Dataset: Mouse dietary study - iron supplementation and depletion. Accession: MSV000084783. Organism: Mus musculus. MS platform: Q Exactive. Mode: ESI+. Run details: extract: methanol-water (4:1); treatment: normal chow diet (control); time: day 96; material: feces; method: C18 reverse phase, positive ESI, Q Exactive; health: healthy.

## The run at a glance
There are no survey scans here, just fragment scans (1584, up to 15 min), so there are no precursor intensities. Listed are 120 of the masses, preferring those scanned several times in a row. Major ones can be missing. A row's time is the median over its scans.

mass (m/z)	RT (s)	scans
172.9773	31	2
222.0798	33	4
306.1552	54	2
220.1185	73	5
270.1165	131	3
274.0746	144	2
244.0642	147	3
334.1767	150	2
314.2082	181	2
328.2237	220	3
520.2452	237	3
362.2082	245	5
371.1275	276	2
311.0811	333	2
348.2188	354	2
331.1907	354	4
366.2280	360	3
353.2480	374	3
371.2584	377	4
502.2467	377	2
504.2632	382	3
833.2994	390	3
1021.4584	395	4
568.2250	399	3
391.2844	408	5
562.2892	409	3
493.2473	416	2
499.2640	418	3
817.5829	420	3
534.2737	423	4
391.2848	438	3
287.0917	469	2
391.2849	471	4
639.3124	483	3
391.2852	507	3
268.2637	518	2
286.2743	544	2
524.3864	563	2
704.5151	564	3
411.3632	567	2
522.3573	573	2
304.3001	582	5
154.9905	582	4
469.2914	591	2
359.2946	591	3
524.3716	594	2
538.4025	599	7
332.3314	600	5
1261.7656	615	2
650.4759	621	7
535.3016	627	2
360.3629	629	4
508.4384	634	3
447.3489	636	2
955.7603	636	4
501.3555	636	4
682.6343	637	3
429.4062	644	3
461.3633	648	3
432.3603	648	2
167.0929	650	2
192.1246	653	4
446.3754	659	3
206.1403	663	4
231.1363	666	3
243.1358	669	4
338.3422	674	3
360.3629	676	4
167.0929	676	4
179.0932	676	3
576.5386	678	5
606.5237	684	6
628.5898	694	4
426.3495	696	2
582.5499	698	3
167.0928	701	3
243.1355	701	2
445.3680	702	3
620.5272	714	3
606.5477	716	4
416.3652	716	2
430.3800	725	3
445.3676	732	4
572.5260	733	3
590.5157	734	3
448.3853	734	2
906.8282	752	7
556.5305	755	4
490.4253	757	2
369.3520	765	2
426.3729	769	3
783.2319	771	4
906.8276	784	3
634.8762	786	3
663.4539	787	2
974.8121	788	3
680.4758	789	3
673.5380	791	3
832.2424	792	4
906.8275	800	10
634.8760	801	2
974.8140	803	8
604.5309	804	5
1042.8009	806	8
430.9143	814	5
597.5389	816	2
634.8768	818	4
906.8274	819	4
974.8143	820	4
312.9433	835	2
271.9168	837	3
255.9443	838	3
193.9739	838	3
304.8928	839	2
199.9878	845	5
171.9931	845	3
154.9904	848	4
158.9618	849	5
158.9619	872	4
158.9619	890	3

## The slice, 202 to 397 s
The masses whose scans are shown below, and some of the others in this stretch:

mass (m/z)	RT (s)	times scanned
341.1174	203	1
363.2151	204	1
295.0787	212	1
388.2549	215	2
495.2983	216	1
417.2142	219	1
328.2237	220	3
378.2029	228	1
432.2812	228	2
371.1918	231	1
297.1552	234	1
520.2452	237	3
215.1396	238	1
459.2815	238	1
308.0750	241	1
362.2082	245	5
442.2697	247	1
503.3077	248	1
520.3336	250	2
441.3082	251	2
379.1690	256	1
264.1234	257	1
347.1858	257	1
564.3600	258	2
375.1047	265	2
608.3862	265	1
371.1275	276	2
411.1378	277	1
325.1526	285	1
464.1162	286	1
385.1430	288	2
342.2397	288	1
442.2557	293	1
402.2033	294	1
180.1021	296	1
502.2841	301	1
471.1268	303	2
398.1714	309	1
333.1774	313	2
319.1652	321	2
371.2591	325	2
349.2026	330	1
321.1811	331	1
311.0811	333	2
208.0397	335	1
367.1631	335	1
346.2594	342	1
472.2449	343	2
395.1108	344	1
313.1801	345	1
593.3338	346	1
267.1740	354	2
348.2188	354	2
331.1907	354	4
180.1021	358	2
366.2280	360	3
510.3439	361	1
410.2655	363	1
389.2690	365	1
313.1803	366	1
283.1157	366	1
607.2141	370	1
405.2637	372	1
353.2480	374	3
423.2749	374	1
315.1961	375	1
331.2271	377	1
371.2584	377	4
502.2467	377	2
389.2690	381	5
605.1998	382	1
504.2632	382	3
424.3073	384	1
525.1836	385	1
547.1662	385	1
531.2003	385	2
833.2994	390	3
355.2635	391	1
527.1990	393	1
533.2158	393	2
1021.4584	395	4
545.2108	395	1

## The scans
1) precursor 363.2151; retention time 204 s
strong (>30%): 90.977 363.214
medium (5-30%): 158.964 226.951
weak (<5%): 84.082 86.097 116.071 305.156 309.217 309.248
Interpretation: Small ions: 116.071 C5H10NO2+, 86.097 C5H12N+, 84.082 C5H10N+. No confident formula. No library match.

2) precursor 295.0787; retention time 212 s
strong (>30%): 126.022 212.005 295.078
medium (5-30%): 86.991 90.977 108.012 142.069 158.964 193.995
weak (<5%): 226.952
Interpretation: C10H19N2O4S2+; most likely C10H18N2O4S2 as [M+H]+. No structure assigned.
Fragment ions:
- 295.078 precursor
- 212.005 C5H10NO4S2+ loss of C5H9N
- 193.995 C5H8NO3S2+
- 142.069 C7H12NS+
- 126.022 C2H8NO3S+
- 108.012 C2H6NO2S+
- 86.991 C3H3OS+
Candidates for C10H18N2O4S2 [M+H]+, with the chance of each:
- CCC(C)C1=NC(C(=O)NCCS(=O)(=O)O)CS1 (0.50)
- something else (0.50)

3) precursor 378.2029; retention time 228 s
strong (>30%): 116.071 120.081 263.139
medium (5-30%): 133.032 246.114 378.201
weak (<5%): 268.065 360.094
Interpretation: Ion formula probably C19H28N3O5+. Likely class: Carboxylic acids and derivatives.
Fragment ions:
- 378.201 precursor
- 263.139 C14H19N2O3+
- 246.114 C14H16NO3+
- 120.081 C8H10N+
- 116.071 C5H10NO2+

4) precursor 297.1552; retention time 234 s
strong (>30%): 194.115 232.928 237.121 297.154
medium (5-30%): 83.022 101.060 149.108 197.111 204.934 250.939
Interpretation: Ion formula probably C12H25O8+. This spectrum alone may not be enough to confirm it.

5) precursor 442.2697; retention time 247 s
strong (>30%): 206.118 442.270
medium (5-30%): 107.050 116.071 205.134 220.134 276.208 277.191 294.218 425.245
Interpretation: C25H36N3O4+; most likely C25H35N3O4 as [M+H]+. No structure assigned. Likely class: Phenols.
Fragment ions:
- 442.270 precursor
- 425.245 C25H33N2O4+ loss of NH3
- 294.218 C16H28N3O2+
- 277.191 C16H25N2O2+
- 276.208 C16H26N3O+
- 220.134 C13H18NO2+
- 206.118 C12H16NO2+
- 205.134 C12H17N2O+
- 116.071 C5H10NO2+
- 107.050 C7H7O+
Candidates for C25H35N3O4 [M+H]+, with the chance of each:
- NCCCCN(CCCNC(=O)CCc1ccc(O)cc1)C(=O)CCc1ccc(O)cc1 (in silico) (0.11)
- O=C(CCc1ccc(O)cc1)NCCCCNCCCNC(=O)CCc1ccc(O)cc1 (in silico) (0.05)
- something else (0.84)

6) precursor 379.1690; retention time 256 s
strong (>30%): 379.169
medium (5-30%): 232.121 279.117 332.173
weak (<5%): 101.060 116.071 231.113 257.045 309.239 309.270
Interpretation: Candidate ion formulas, none certain: C19H27N2O4S+ 0.57. If right, neutral C19H26N2O4S, [M+H]+. Under C19H27N2O4S+: assigned product ions: 279.117 C14H19N2O2S+, 231.113 C13H15N2O2+, 116.071 C5H10NO2+, 101.060 C5H9O2+. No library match.

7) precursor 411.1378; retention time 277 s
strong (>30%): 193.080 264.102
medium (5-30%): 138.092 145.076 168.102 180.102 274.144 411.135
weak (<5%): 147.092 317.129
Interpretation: Candidate ion formulas, none certain: C22H23N2O4S+ 0.88. If right, neutral C22H22N2O4S, [M+H]+. Under C22H23N2O4S+: fragment formulas: 317.129 C20H17N2O2+, 274.144 C16H20NO3+, 264.102 C17H14NO2+, 193.080 C10H13N2S+, 180.102 C10H14NO2+, 168.102 C9H14NO2+, 147.092 C9H11N2+, 145.076 C9H9N2+, 138.092 C8H12NO+. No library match.

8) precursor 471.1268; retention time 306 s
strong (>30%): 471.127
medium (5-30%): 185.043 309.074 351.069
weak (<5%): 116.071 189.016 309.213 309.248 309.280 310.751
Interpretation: Tentatively Sakuranin, COc1cc2c(c(OC3OC(CO)C(O)C(O)C3O)c1)C(=O)CC(c1ccc(O)cc1)O2 or a related isomer (C22H24O10, [M+Na]+). Likely class: Flavonoids.
Fragment ions:
- 471.127 precursor
- 351.069 C14H16NaO9+
- 309.074 C16H14NaO5+
- 189.016 C8H6NaO4+
- 185.043 C6H10NaO5+

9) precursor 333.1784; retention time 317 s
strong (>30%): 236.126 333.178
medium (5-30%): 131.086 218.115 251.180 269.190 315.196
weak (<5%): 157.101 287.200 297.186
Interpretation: C16H26N2NaO4+; most likely C16H26N2O4 as [M+Na]+. No structure assigned. This scan alone may not settle the call.
Fragment ions:
- 333.178 precursor
- 236.126 C11H19NNaO3+ loss of C5H7NO
- 218.115 C11H17NNaO2+
- 157.101 C12H13+
- 131.086 C10H11+
Candidates for C16H26N2O4 [M+Na]+, with the chance of each:
- O=C(CCC(=O)N1CCCC1C(=O)O)NC1CCCCCC1 (0.14)
- something else (0.86)

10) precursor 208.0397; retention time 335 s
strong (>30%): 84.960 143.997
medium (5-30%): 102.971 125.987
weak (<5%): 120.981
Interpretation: Probably not a sample metabolite as such: calcium adduct ion, CaC7H10N3O2+.

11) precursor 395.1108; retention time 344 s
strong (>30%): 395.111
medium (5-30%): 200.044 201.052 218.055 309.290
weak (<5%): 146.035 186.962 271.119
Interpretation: C20H20NaO7+; most likely C20H20O7 as [M+Na]+. No structure assigned.
Fragment ions:
- 395.111 precursor
- 218.055 C10H11NaO4+•
- 201.052 C10H10NaO3+
- 200.044 C10H9NaO3+•
- 146.035 C7H7NaO2+•

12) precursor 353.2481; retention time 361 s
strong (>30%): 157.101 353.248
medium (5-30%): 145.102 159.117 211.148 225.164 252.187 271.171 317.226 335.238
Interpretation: Ion formula C24H33O2+; adduct and structure open. Likely class: Steroids and steroid derivatives. Possibly formed in the source.
Fragment ions:
- 353.248 precursor
- 335.238 C24H31O+ loss of H2O
- 317.226 C24H29+ loss of 2 H2O
- 271.171 C18H23O2+ loss of C6H10
- 252.187 C19H24+•
- 225.164 C17H21+
- 211.148 C16H19+
- 159.117 C12H15+
- 157.101 C12H13+
- 145.102 C11H13+

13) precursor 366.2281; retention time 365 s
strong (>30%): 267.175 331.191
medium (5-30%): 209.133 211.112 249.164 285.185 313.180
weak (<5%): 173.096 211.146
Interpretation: C20H32NO5+; most likely C20H28O5 as [M+NH4]+. No structure assigned. Likely class: Prenol lipids.
Fragment ions:
- 331.191 C20H27O4+ loss of H2O + NH3
- 313.180 C20H25O3+ loss of 2 H2O + NH3
- 285.185 C19H25O2+
- 267.175 C19H23O+
- 249.164 C19H21+

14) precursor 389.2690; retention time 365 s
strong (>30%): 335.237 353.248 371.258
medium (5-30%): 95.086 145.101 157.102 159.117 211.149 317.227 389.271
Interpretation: Ion formula C24H37O4+; adduct and structure open. Likely class: Steroids and steroid derivatives.
Fragment ions:
- 389.271 precursor
- 371.258 C24H35O3+ loss of H2O
- 353.248 C24H33O2+ loss of 2 H2O
- 335.237 C24H31O+ loss of 3 H2O
- 317.227 C24H29+
- 211.149 C16H19+
- 159.117 C12H15+
- 157.102 C12H13+
- 145.101 C11H13+
- 95.086 C7H11+

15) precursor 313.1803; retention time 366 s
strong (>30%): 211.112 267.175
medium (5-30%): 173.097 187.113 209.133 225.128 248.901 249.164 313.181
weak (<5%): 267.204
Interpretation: Ion formula C20H25O3+; adduct and structure open.
Fragment ions:
- 313.181 precursor
- 267.175 C19H23O+ loss of CH2O2
- 249.164 C19H21+ loss of CH2O2 + H2O
- 225.128 C16H17O+ loss of C4H8O2
- 211.112 C15H15O+
- 209.133 C16H17+
- 173.097 C12H13O+

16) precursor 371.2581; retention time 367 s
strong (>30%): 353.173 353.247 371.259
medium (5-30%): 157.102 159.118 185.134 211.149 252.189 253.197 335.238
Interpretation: C24H35O3+; most likely C24H38O5 as [M+H-2H2O]+. No structure assigned. Likely class: Steroids and steroid derivatives.
Fragment ions:
- 371.259 precursor
- 353.247 C24H33O2+ loss of H2O
- 335.238 C24H31O+ loss of 2 H2O
- 252.189 C19H24+•
- 211.149 C16H19+
- 185.134 C14H17+
- 159.118 C12H15+
- 157.102 C12H13+
Candidates for C24H38O5 [M+H-2H2O]+, with the chance of each:
- CC(CCC(=O)O)C1CCC2C3C(=CC(O)C12C)C1(C)CCC(O)CC1CC3O (0.08)
- CC(CCC(=O)O)C1CCC2C3C(=O)C(O)C4CC(O)CCC4(C)C3CCC12C (0.06)
- CC(CCC(=O)O)C1CCC2C3C(O)CC4CC(O)CCC4(C)C3C(=O)CC12C (0.04)
- something else (0.82)

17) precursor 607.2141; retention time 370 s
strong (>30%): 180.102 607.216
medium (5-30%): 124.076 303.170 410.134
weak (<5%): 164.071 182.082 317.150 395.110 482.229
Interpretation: Ion formula probably C31H36NaO11+. This scan alone may not settle the call.

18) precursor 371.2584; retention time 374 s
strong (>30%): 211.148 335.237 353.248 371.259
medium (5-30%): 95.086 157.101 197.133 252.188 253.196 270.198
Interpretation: Ion formula C24H35O3+; adduct and structure open. Likely class: Steroids and steroid derivatives.
Fragment ions:
- 371.259 precursor
- 353.248 C24H33O2+ loss of H2O
- 335.237 C24H31O+ loss of 2 H2O
- 270.198 C19H26O+•
- 253.196 C19H25+
- 252.188 C19H24+•
- 211.148 C16H19+
- 197.133 C15H17+
- 157.101 C12H13+
- 95.086 C7H11+

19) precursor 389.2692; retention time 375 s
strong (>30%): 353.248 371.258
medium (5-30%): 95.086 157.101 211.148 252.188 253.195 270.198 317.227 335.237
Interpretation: Ion formula C24H37O4+; adduct and structure open. Likely class: Steroids and steroid derivatives.
Fragment ions:
- 371.258 C24H35O3+ loss of H2O
- 353.248 C24H33O2+ loss of 2 H2O
- 335.237 C24H31O+ loss of 3 H2O
- 317.227 C24H29+
- 270.198 C19H26O+•
- 253.195 C19H25+
- 252.188 C19H24+•
- 211.148 C16H19+
- 157.101 C12H13+
- 95.086 C7H11+

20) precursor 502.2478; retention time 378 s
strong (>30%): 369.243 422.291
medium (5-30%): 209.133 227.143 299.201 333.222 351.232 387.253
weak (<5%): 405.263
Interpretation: Ion formula C24H40NO8S+; adduct and structure open.

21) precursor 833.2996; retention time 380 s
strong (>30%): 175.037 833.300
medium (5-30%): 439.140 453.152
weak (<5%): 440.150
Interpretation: C42H50NaO16+; most likely C42H50O16 as [M+Na]+. No structure assigned.
Fragment ions:
- 833.300 precursor
- 453.152 C23H26NaO8+
- 175.037 C8H8NaO3+
Candidates for C42H50O16 [M+Na]+, with the chance of each:
- COc1cc(C(O)C(CO)Oc2c(OC)cc(C3OCC4C(c5cc(OC)c(OC(CO)C(O)c6ccc(O)c(OC)c6)c(OC)c5)OCC34)cc2OC)ccc1O (0.22)
- COc1cc(C(O)C(CO)Oc2ccc(C(O)C(CO)Oc3c(OC)cc(C4OCC5C(c6cc(OC)c(O)c(OC)c6)OCC45)cc3OC)cc2OC)ccc1O (0.06)
- COc1cc(C(O)C(CO)Oc2c(OC)cc(C(O)C(CO)Oc3c(OC)cc(C4Oc5c(OC)cc(C=CCO)cc5C4CO)cc3OC)cc2OC)ccc1O (0.05)
- COc1cc(C(O)C(CO)Oc2c(OC)cc(C3OCC4C(c5cc(OC)c(OC(CO)C(O)c6cccc(O)c6OC)c(OC)c5)OCC34)cc2OC)ccc1O (0.04)
- something else (0.63)

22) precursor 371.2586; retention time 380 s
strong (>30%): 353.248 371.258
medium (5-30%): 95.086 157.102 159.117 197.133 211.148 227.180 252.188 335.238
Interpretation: Level 3: related to the [M+H-2H2O]+ ion of 3a,4b,7a-trihydroxy-5b-cholanoic acid, CC(CCC(=O)O)C1CCC2C3C(O)CC4C(O)C(O)CCC4(C)C3CCC12C, with -H2 (-2.0157 Da). That gives C24H35O3+. The scaffold is a hypothesis.
Fragment ions:
- 371.258 precursor
- 353.248 C24H33O2+ loss of H2O
- 335.238 C24H31O+ loss of 2 H2O
- 252.188 C19H24+•
- 227.180 C17H23+
- 211.148 C16H19+
- 197.133 C15H17+
- 159.117 C12H15+
- 157.102 C12H13+
- 95.086 C7H11+

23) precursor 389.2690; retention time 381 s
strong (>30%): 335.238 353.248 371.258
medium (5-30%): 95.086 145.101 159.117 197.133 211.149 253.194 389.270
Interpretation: Ion formula C24H37O4+; adduct and structure open. Likely class: Steroids and steroid derivatives.
Fragment ions:
- 389.270 precursor
- 371.258 C24H35O3+ loss of H2O
- 353.248 C24H33O2+ loss of 2 H2O
- 335.238 C24H31O+ loss of 3 H2O
- 211.149 C16H19+
- 197.133 C15H17+
- 159.117 C12H15+
- 145.101 C11H13+
- 95.086 C7H11+

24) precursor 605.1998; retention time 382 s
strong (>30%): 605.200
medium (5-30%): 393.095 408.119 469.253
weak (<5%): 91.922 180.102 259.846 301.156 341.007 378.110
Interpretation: C31H34NaO11+; most likely C31H34O11 as [M+Na]+. No structure assigned. This ion alone may not settle the call.
Fragment ions:
- 605.200 precursor
- 408.119 C21H21NaO7+•
- 393.095 C20H18NaO7+
- 378.110 C22H18O6+•
- 301.156 C20H22NaO+

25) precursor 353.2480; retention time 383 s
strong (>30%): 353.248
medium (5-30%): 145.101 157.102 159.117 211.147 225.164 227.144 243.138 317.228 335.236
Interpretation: Ion formula C24H33O2+; adduct and structure open. Likely class: Steroids and steroid derivatives. Possibly formed in the source.
Fragment ions:
- 353.248 precursor
- 335.236 C24H31O+ loss of H2O
- 317.228 C24H29+ loss of 2 H2O
- 243.138 C16H19O2+
- 227.144 C16H19O+
- 225.164 C17H21+
- 159.117 C12H15+
- 157.102 C12H13+
- 145.101 C11H13+

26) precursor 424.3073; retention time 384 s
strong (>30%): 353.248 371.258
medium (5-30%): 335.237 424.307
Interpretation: [M+NH4]+ of C24H38O5; probably 3-Dehydrocholic acid, CC(CCC(=O)O)C1CCC2C3C(O)CC4CC(=O)CCC4(C)C3CC(O)C12C or a near isomer. Likely class: Steroids and steroid derivatives.
Fragment ions:
- 424.307 precursor
- 371.258 C24H35O3+ loss of 2 H2O + NH3
- 353.248 C24H33O2+
- 335.237 C24H31O+
Candidates for C24H38O5 [M+NH4]+, with the chance of each:
- 3-Dehydrocholic acid, CC(CCC(=O)O)C1CCC2C3C(O)CC4CC(=O)CCC4(C)C3CC(O)C12C (0.19)
- something else (0.81)

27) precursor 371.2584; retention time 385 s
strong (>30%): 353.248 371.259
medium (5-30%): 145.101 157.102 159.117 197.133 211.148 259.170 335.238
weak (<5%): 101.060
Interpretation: Ion formula C24H35O3+; adduct and structure open. Likely class: Steroids and steroid derivatives. Possibly formed in the source.
Fragment ions:
- 371.259 precursor
- 353.248 C24H33O2+ loss of H2O
- 335.238 C24H31O+ loss of 2 H2O
- 259.170 C17H23O2+
- 211.148 C16H19+
- 197.133 C15H17+
- 159.117 C12H15+
- 157.102 C12H13+
- 145.101 C11H13+
- 101.060 C5H9O2+

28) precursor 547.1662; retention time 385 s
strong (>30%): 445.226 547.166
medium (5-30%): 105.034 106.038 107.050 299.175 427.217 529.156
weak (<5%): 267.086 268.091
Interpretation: Neutral losses: H2O to 529.156. Small ions: 107.050 C7H7O+. Candidate ion formulas, none certain: C25H30FN4O5P2+ 0.10. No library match.

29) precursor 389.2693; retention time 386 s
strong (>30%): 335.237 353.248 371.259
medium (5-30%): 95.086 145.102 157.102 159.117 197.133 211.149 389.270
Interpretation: Ion formula C24H37O4+; adduct and structure open. Likely class: Steroids and steroid derivatives.
Fragment ions:
- 389.270 precursor
- 371.259 C24H35O3+ loss of H2O
- 353.248 C24H33O2+ loss of 2 H2O
- 335.237 C24H31O+ loss of 3 H2O
- 211.149 C16H19+
- 197.133 C15H17+
- 159.117 C12H15+
- 157.102 C12H13+
- 145.102 C11H13+
- 95.086 C7H11+

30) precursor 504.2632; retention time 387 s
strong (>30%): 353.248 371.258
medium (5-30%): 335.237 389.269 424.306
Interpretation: Ion formula probably C24H42NO8S+.

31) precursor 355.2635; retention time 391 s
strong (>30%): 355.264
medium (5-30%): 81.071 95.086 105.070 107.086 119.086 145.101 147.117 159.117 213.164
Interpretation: Ion formula C24H35O2+; adduct and structure open. Likely class: Steroids and steroid derivatives.
Fragment ions:
- 355.264 precursor
- 213.164 C16H21+
- 159.117 C12H15+
- 147.117 C11H15+
- 145.101 C11H13+
- 119.086 C9H11+
- 107.086 C8H11+
- 105.070 C8H9+
- 95.086 C7H11+
- 81.071 C6H9+

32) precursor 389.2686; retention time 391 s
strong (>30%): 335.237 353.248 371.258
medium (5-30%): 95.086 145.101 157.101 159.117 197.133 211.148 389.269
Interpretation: Ion formula C24H37O4+; adduct and structure open. Likely class: Steroids and steroid derivatives.
Fragment ions:
- 389.269 precursor
- 371.258 C24H35O3+ loss of H2O
- 353.248 C24H33O2+ loss of 2 H2O
- 335.237 C24H31O+ loss of 3 H2O
- 211.148 C16H19+
- 197.133 C15H17+
- 159.117 C12H15+
- 157.101 C12H13+
- 145.101 C11H13+
- 95.086 C7H11+

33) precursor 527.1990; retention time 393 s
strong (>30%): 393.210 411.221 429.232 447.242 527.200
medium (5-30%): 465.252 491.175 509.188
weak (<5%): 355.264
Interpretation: Neutral losses: H2O to 509.188, SO3 to 447.242. No confident formula. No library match.

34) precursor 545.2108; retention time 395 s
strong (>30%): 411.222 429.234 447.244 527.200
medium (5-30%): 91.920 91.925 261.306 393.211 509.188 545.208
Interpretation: Neutral losses: H2O to 527.200. Candidate ion formulas, none certain: C31H31ClFN4O2+ 0.27; C23H37N4O7S2+ 0.12. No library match.

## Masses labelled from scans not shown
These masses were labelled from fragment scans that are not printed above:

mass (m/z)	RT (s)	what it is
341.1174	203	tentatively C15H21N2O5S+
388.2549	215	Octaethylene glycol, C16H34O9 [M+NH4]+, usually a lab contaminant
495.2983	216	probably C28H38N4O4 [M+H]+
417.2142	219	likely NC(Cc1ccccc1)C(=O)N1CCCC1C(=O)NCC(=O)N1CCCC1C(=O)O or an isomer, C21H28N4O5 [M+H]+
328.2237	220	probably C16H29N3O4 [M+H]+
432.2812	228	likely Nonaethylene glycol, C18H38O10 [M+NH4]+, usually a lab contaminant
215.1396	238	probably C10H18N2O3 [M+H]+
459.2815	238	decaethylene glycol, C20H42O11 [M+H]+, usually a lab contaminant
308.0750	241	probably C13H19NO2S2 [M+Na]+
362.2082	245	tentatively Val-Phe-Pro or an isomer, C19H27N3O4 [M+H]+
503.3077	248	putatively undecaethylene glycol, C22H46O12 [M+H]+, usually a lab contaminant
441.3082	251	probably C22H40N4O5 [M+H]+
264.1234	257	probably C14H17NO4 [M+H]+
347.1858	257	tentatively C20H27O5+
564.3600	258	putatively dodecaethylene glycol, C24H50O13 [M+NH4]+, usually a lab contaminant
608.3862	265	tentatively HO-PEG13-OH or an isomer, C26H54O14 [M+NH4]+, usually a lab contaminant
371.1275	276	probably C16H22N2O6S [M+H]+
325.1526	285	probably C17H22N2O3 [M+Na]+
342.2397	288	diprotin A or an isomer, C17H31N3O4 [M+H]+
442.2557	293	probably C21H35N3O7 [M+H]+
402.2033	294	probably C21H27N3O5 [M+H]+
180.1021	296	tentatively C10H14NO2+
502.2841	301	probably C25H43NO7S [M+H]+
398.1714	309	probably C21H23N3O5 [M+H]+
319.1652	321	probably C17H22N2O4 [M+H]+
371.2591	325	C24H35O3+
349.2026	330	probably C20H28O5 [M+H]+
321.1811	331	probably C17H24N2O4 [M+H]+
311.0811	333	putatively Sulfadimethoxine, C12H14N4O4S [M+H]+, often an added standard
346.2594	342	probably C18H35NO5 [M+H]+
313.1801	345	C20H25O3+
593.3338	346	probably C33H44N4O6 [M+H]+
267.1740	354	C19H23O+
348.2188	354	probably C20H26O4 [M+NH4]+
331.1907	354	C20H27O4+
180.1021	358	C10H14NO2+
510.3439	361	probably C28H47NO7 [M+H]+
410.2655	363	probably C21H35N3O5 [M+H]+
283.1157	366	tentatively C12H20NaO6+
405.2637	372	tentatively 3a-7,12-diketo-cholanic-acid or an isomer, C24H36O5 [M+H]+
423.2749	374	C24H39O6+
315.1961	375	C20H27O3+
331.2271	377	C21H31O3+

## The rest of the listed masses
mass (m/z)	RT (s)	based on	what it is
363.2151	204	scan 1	no label
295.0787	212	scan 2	probably C10H18N2O4S2 [M+H]+
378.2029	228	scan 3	tentatively C19H28N3O5+
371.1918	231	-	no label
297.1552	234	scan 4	tentatively C12H25O8+
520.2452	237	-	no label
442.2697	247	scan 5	probably C25H35N3O4 [M+H]+
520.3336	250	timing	probably [M+NH4]+ of the molecule that gives 503.3077 (putatively undecaethylene glycol), usually a lab contaminant
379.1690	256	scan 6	no label
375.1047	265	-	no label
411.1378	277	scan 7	no label
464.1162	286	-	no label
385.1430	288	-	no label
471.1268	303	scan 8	tentatively Sakuranin or an isomer, C22H24O10 [M+Na]+
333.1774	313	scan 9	probably C16H26N2O4 [M+Na]+
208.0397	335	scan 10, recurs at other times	probably a calcium adduct ion (perhaps background, or a peak's tail)
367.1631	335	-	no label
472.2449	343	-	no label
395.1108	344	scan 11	probably C20H20O7 [M+Na]+
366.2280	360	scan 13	probably C20H28O5 [M+NH4]+
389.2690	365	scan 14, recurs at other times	C24H37O4+ (perhaps background, or a peak's tail)
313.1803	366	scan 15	C20H25O3+
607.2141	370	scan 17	tentatively C31H36NaO11+
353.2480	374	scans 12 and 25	C24H33O2+
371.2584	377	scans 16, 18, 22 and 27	probably C24H38O5 [M+H-2H2O]+
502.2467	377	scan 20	probably C24H40NO8S+
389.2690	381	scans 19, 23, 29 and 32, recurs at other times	C24H37O4+ (perhaps background, or a peak's tail)
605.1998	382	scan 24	probably C31H34O11 [M+Na]+
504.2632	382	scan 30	tentatively C24H42NO8S+
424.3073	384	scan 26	likely 3-Dehydrocholic acid or an isomer, C24H38O5 [M+NH4]+
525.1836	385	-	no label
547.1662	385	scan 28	no label
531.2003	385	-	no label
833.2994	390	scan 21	probably C42H50O16 [M+Na]+
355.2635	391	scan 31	C24H35O2+
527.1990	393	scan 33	no label
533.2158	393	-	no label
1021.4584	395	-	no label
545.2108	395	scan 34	no label

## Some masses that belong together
- At 248 s, 2 masses probably come from one molecule, putatively undecaethylene glycol (C22H46O12), usually a lab contaminant: 503.3077 [M+H]+ and 520.3336 [M+NH4]+.